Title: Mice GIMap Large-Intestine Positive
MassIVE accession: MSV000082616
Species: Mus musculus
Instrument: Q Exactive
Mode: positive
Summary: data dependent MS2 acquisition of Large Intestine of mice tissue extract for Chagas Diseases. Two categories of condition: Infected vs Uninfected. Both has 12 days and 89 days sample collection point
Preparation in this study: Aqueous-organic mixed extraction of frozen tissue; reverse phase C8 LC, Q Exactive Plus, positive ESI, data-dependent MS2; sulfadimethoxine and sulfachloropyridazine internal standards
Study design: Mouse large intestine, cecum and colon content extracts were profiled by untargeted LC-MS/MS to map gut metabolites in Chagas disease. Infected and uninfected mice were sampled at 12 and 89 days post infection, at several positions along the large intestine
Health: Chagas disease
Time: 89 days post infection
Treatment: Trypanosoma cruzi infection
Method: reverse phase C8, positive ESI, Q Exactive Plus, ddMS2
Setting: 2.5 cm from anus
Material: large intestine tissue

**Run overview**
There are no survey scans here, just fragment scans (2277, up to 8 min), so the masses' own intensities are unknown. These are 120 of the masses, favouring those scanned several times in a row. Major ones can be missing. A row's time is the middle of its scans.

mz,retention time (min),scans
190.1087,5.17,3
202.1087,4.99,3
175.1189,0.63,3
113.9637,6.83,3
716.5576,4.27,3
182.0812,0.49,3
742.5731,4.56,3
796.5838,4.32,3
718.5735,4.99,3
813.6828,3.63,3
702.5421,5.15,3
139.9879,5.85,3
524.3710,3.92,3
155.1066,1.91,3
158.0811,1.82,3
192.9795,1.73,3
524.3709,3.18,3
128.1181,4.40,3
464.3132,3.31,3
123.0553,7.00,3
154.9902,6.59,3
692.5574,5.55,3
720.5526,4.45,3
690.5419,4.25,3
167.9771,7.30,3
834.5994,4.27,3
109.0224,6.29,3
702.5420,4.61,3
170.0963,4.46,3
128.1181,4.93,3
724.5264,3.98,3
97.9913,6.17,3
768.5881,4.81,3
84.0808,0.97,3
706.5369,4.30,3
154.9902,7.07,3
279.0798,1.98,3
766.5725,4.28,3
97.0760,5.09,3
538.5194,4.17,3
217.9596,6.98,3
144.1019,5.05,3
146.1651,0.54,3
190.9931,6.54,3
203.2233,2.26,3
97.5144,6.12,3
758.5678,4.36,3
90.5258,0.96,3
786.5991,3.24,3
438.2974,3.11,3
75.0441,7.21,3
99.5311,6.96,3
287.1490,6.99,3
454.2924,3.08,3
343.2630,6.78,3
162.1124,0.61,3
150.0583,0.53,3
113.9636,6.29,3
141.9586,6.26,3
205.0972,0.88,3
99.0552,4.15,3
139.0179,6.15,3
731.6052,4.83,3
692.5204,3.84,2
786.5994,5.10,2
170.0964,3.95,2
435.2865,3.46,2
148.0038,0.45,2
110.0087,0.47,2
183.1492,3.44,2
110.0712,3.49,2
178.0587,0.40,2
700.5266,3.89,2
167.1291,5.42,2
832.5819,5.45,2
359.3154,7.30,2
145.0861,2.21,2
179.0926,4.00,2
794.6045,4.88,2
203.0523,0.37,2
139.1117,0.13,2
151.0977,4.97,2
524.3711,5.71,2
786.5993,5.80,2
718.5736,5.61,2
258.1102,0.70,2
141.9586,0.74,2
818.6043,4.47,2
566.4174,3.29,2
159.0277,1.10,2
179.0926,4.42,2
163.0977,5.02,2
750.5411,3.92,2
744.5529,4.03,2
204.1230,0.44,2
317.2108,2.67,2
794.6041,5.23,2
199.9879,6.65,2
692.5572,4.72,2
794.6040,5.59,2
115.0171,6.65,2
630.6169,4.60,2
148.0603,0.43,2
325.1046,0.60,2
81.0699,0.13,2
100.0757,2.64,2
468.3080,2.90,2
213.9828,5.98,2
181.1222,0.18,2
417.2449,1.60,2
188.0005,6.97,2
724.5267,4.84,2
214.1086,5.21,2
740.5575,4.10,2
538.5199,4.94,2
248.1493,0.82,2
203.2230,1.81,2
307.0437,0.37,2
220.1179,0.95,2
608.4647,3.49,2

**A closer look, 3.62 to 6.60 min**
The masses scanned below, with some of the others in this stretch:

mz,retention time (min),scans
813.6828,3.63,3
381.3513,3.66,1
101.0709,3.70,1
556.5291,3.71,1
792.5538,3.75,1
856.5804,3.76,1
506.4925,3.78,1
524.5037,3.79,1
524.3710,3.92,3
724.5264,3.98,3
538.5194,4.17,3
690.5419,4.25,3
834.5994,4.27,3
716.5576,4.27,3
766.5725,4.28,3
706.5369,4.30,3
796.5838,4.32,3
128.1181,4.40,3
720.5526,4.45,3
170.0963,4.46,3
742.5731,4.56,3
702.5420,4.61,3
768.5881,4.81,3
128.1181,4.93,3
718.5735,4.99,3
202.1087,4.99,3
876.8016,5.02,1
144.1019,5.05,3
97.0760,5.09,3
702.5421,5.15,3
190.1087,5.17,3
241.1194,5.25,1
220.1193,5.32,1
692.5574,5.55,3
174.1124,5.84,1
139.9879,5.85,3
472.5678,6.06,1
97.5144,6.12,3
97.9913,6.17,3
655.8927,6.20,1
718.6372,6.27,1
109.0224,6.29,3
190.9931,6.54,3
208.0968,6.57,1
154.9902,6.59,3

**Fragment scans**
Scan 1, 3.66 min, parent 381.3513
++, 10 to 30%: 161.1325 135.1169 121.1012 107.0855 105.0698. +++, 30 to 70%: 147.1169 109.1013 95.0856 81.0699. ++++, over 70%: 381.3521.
The ion is C28H45+. Class: Steroids and steroid derivatives.
Peaks: 381.3521: precursor; 161.1325: C12H17+; 147.1169: C11H15+; 135.1169: C10H15+; 121.1012: C9H13+; 109.1013: C8H13+; 107.0855: C8H11+; 105.0698: C8H9+; 95.0856: C7H11+; 81.0699: C6H9+

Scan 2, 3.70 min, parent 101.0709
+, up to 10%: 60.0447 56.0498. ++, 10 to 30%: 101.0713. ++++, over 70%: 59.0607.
C4H9N2O+; most likely C4H8N2O as [M+H]+. No structure assigned. Class: Carboxylic acids and derivatives.
Chance of each structure for C4H8N2O [M+H]+: N-(1-aminoethylidene)acetamide, CC(=O)N=C(C)N (10%); N-(methyliminomethyl)acetamide, CN=CNC(C)=O (5%); none of these (85%)
Peaks: 101.0713: precursor; 60.0447: C2H6NO+; 59.0607: C2H7N2+; 56.0498: C3H6N+

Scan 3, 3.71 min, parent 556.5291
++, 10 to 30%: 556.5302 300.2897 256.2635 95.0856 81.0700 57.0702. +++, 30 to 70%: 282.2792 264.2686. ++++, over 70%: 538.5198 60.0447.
Likely the lipid Cer 34:0;O3 (C34H69NO4, [M+H]+).
Peaks: 556.5302: precursor; 538.5198: C34H68NO3+; 300.2897: C18H38NO2+; 282.2792: C18H36NO+; 264.2686: C18H34N+; 256.2635: C16H34NO+; 95.0856: C7H11+; 81.0700: C6H9+; 60.0447: C2H6NO+; 57.0702: C4H9+

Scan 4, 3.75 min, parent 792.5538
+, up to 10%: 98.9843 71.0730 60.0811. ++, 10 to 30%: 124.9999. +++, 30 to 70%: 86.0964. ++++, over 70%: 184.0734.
The ion is C45H79NO8P+. Class: Glycerophospholipids.
Peaks: 184.0734: C5H15NO4P+; 124.9999: C2H6O4P+; 98.9843: H4O4P+; 86.0964: C5H12N+; 60.0811: C3H10N+

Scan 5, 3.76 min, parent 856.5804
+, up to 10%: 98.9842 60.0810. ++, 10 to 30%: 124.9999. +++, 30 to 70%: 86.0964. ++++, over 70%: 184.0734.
[M+H]+ of PC 42:9, C50H82NO8P.
Peaks: 184.0734: C5H15NO4P+; 124.9999: C2H6O4P+; 98.9842: H4O4P+; 86.0964: C5H12N+; 60.0810: C3H10N+

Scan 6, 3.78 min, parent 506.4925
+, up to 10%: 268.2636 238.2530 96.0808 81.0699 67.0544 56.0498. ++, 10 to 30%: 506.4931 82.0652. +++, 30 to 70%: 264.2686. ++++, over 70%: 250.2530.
The ion is C33H64NO2+. Class: Sphingolipids.
Peaks: 506.4931: precursor; 268.2636: C17H34NO+; 264.2686: C18H34N+; 250.2530: C17H32N+; 238.2530: C16H32N+; 96.0808: C6H10N+; 82.0652: C5H8N+; 81.0699: C6H9+; 67.0544: C5H7+; 56.0498: C3H6N+

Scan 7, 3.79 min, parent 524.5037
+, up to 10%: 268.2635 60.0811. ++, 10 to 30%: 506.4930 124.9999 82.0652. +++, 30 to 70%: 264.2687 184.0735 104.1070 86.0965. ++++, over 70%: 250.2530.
Level 3: Cer 33:1;O2 | C33H65NO3 | [M+H]+.
Peaks: 506.4930: C33H64NO2+; 268.2635: C17H34NO+; 264.2687: C18H34N+; 250.2530: C17H32N+; 82.0652: C5H8N+

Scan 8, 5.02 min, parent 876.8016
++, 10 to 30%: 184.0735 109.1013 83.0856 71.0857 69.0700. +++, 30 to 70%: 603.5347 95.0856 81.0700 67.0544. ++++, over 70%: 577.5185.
The ion is C55H106NO6+. Class: Glycerolipids.
Peaks: 603.5347: C39H71O4+; 577.5185: C37H69O4+; 109.1013: C8H13+; 95.0856: C7H11+; 83.0856: C6H11+; 81.0700: C6H9+; 71.0857: C5H11+; 69.0700: C5H9+; 67.0544: C5H7+

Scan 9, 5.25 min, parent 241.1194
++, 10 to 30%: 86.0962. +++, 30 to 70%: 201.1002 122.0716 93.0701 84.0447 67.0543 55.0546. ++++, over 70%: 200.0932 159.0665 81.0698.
Ion formula probably C12H13N6+. This scan alone may not settle the call.
Peaks: 201.1002: C10H11N5+•; 200.0932: C10H10N5+; 159.0665: C8H7N4+; 122.0716: C6H8N3+; 93.0701: C7H9+; 81.0698: C6H9+; 67.0543: C5H7+; 55.0546: C4H7+

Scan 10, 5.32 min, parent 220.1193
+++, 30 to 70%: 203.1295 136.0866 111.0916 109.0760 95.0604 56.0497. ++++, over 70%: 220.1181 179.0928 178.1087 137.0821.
The ion is C10H14N5O+. Another ion of the same compound would help confirm this.
Peaks: 220.1181: precursor; 179.0928: C8H11N4O+; 178.1087: C8H12N5+; 137.0821: C6H9N4+; 136.0866: C7H10N3+; 111.0916: C6H11N2+; 109.0760: C6H9N2+; 95.0604: C5H7N2+; 56.0497: C3H6N+

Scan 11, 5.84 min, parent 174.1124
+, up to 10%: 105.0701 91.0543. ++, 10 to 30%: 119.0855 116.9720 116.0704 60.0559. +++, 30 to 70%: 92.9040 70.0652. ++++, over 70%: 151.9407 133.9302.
C8H16NO3+; most likely C8H15NO3 as [M+H]+. No structure assigned. Much of the strong signal is not assigned to this ion.

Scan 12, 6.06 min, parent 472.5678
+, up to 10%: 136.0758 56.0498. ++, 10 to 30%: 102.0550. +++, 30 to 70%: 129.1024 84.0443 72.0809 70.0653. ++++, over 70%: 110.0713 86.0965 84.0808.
By mass alone: 136.0758 C8H10NO+, 129.1024 C6H13N2O+, 110.0713 C5H8N3+, 102.0550 C4H8NO2+, 86.0965 C5H12N+, 84.0808 C5H10N+, 84.0443 C4H6NO+, 72.0809 C4H10N+, 70.0653 C4H8N+, 56.0498 C3H6N+. Commonly read as 110.0713 (histidine immonium), 86.0965 (leucine or isoleucine immonium), 84.0808 (lysine or pipecolate immonium), though other structures fit.

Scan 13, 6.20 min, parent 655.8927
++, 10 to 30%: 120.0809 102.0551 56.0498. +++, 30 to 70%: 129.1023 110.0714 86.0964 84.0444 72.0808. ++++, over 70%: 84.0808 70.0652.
By mass alone: 129.1023 C6H13N2O+, 120.0809 C8H10N+, 110.0714 C5H8N3+, 102.0551 C4H8NO2+, 86.0964 C5H12N+, 84.0808 C5H10N+, 84.0444 C4H6NO+, 72.0808 C4H10N+, 70.0652 C4H8N+, 56.0498 C3H6N+. Commonly read as 120.0809 (phenylalanine immonium), 110.0714 (histidine immonium), 86.0964 (leucine or isoleucine immonium), though other structures fit.

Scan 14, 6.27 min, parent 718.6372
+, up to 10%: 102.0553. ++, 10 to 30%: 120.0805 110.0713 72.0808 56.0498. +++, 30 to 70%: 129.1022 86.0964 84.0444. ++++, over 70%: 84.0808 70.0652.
By mass alone: 129.1022 C6H13N2O+, 120.0805 C8H10N+, 110.0713 C5H8N3+, 102.0553 C4H8NO2+, 86.0964 C5H12N+, 84.0808 C5H10N+, 84.0444 C4H6NO+, 72.0808 C4H10N+, 70.0652 C4H8N+, 56.0498 C3H6N+. Commonly read as 110.0713 (histidine immonium), 86.0964 (leucine or isoleucine immonium), 84.0808 (lysine or pipecolate immonium), though other structures fit.

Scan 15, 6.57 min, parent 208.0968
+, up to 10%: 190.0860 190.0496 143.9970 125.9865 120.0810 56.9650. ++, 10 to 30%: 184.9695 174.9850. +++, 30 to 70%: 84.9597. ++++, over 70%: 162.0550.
C11H14NO3+; most likely C11H13NO3 as [M+H]+. No structure assigned.
Chance of each structure for C11H13NO3 [M+H]+: N-acetylphenylalanine, CC(=O)NC(Cc1ccccc1)C(=O)O (36%); ethyl 2-acetamidobenzoate, CCOC(=O)c1ccccc1NC(C)=O (4%); none of these (60%)
Peaks: 190.0860: C11H12NO2+; 162.0550: C9H8NO2+; 120.0810: C8H10N+

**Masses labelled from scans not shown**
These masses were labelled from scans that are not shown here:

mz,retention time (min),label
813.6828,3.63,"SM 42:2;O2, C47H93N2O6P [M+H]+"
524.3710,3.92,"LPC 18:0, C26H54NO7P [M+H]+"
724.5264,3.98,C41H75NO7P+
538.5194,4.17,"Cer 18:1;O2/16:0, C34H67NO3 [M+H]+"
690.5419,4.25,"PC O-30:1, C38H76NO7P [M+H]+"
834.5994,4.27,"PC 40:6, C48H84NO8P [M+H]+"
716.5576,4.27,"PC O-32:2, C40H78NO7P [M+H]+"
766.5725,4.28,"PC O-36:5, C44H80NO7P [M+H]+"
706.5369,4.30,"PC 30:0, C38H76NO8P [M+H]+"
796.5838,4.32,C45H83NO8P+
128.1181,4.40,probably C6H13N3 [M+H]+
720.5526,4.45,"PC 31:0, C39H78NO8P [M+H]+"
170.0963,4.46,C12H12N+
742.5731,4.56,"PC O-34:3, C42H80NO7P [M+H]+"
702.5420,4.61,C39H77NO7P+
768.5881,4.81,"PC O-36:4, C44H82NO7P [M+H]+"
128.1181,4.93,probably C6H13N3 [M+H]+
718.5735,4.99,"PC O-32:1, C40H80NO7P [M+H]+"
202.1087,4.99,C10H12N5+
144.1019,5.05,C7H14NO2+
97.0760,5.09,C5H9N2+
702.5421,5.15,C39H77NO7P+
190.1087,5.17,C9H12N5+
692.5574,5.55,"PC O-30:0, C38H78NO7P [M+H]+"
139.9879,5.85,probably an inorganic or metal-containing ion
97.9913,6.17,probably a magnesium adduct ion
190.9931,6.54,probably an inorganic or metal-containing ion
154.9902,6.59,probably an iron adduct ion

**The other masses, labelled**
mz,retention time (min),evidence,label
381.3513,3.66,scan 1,C28H45+
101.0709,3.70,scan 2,probably C4H8N2O [M+H]+
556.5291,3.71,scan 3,"likely Cer 34:0;O3, C34H69NO4 [M+H]+"
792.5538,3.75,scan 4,C45H79NO8P+
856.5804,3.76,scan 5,"PC 42:9, C50H82NO8P [M+H]+"
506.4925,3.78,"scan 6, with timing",probably [M+H-H2O]+ of the molecule that gives 524.5037 (Cer 33:1;O2)
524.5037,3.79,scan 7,"Cer 33:1;O2, C33H65NO3 [M+H]+"
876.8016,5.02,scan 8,C55H106NO6+
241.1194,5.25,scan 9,tentatively C12H13N6+
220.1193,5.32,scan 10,probably C10H14N5O+
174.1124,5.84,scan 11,probably C8H15NO3 [M+H]+ (the spectrum may be mixed)
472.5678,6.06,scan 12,unlabelled
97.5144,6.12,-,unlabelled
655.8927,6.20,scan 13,unlabelled
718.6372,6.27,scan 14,unlabelled
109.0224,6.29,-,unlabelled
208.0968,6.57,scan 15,probably C11H13NO3 [M+H]+

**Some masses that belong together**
- At 3.79 min, 2 masses probably come from one molecule, Cer 33:1;O2 (C33H65NO3): 524.5037 [M+H]+ and 506.4925 [M+H-H2O]+.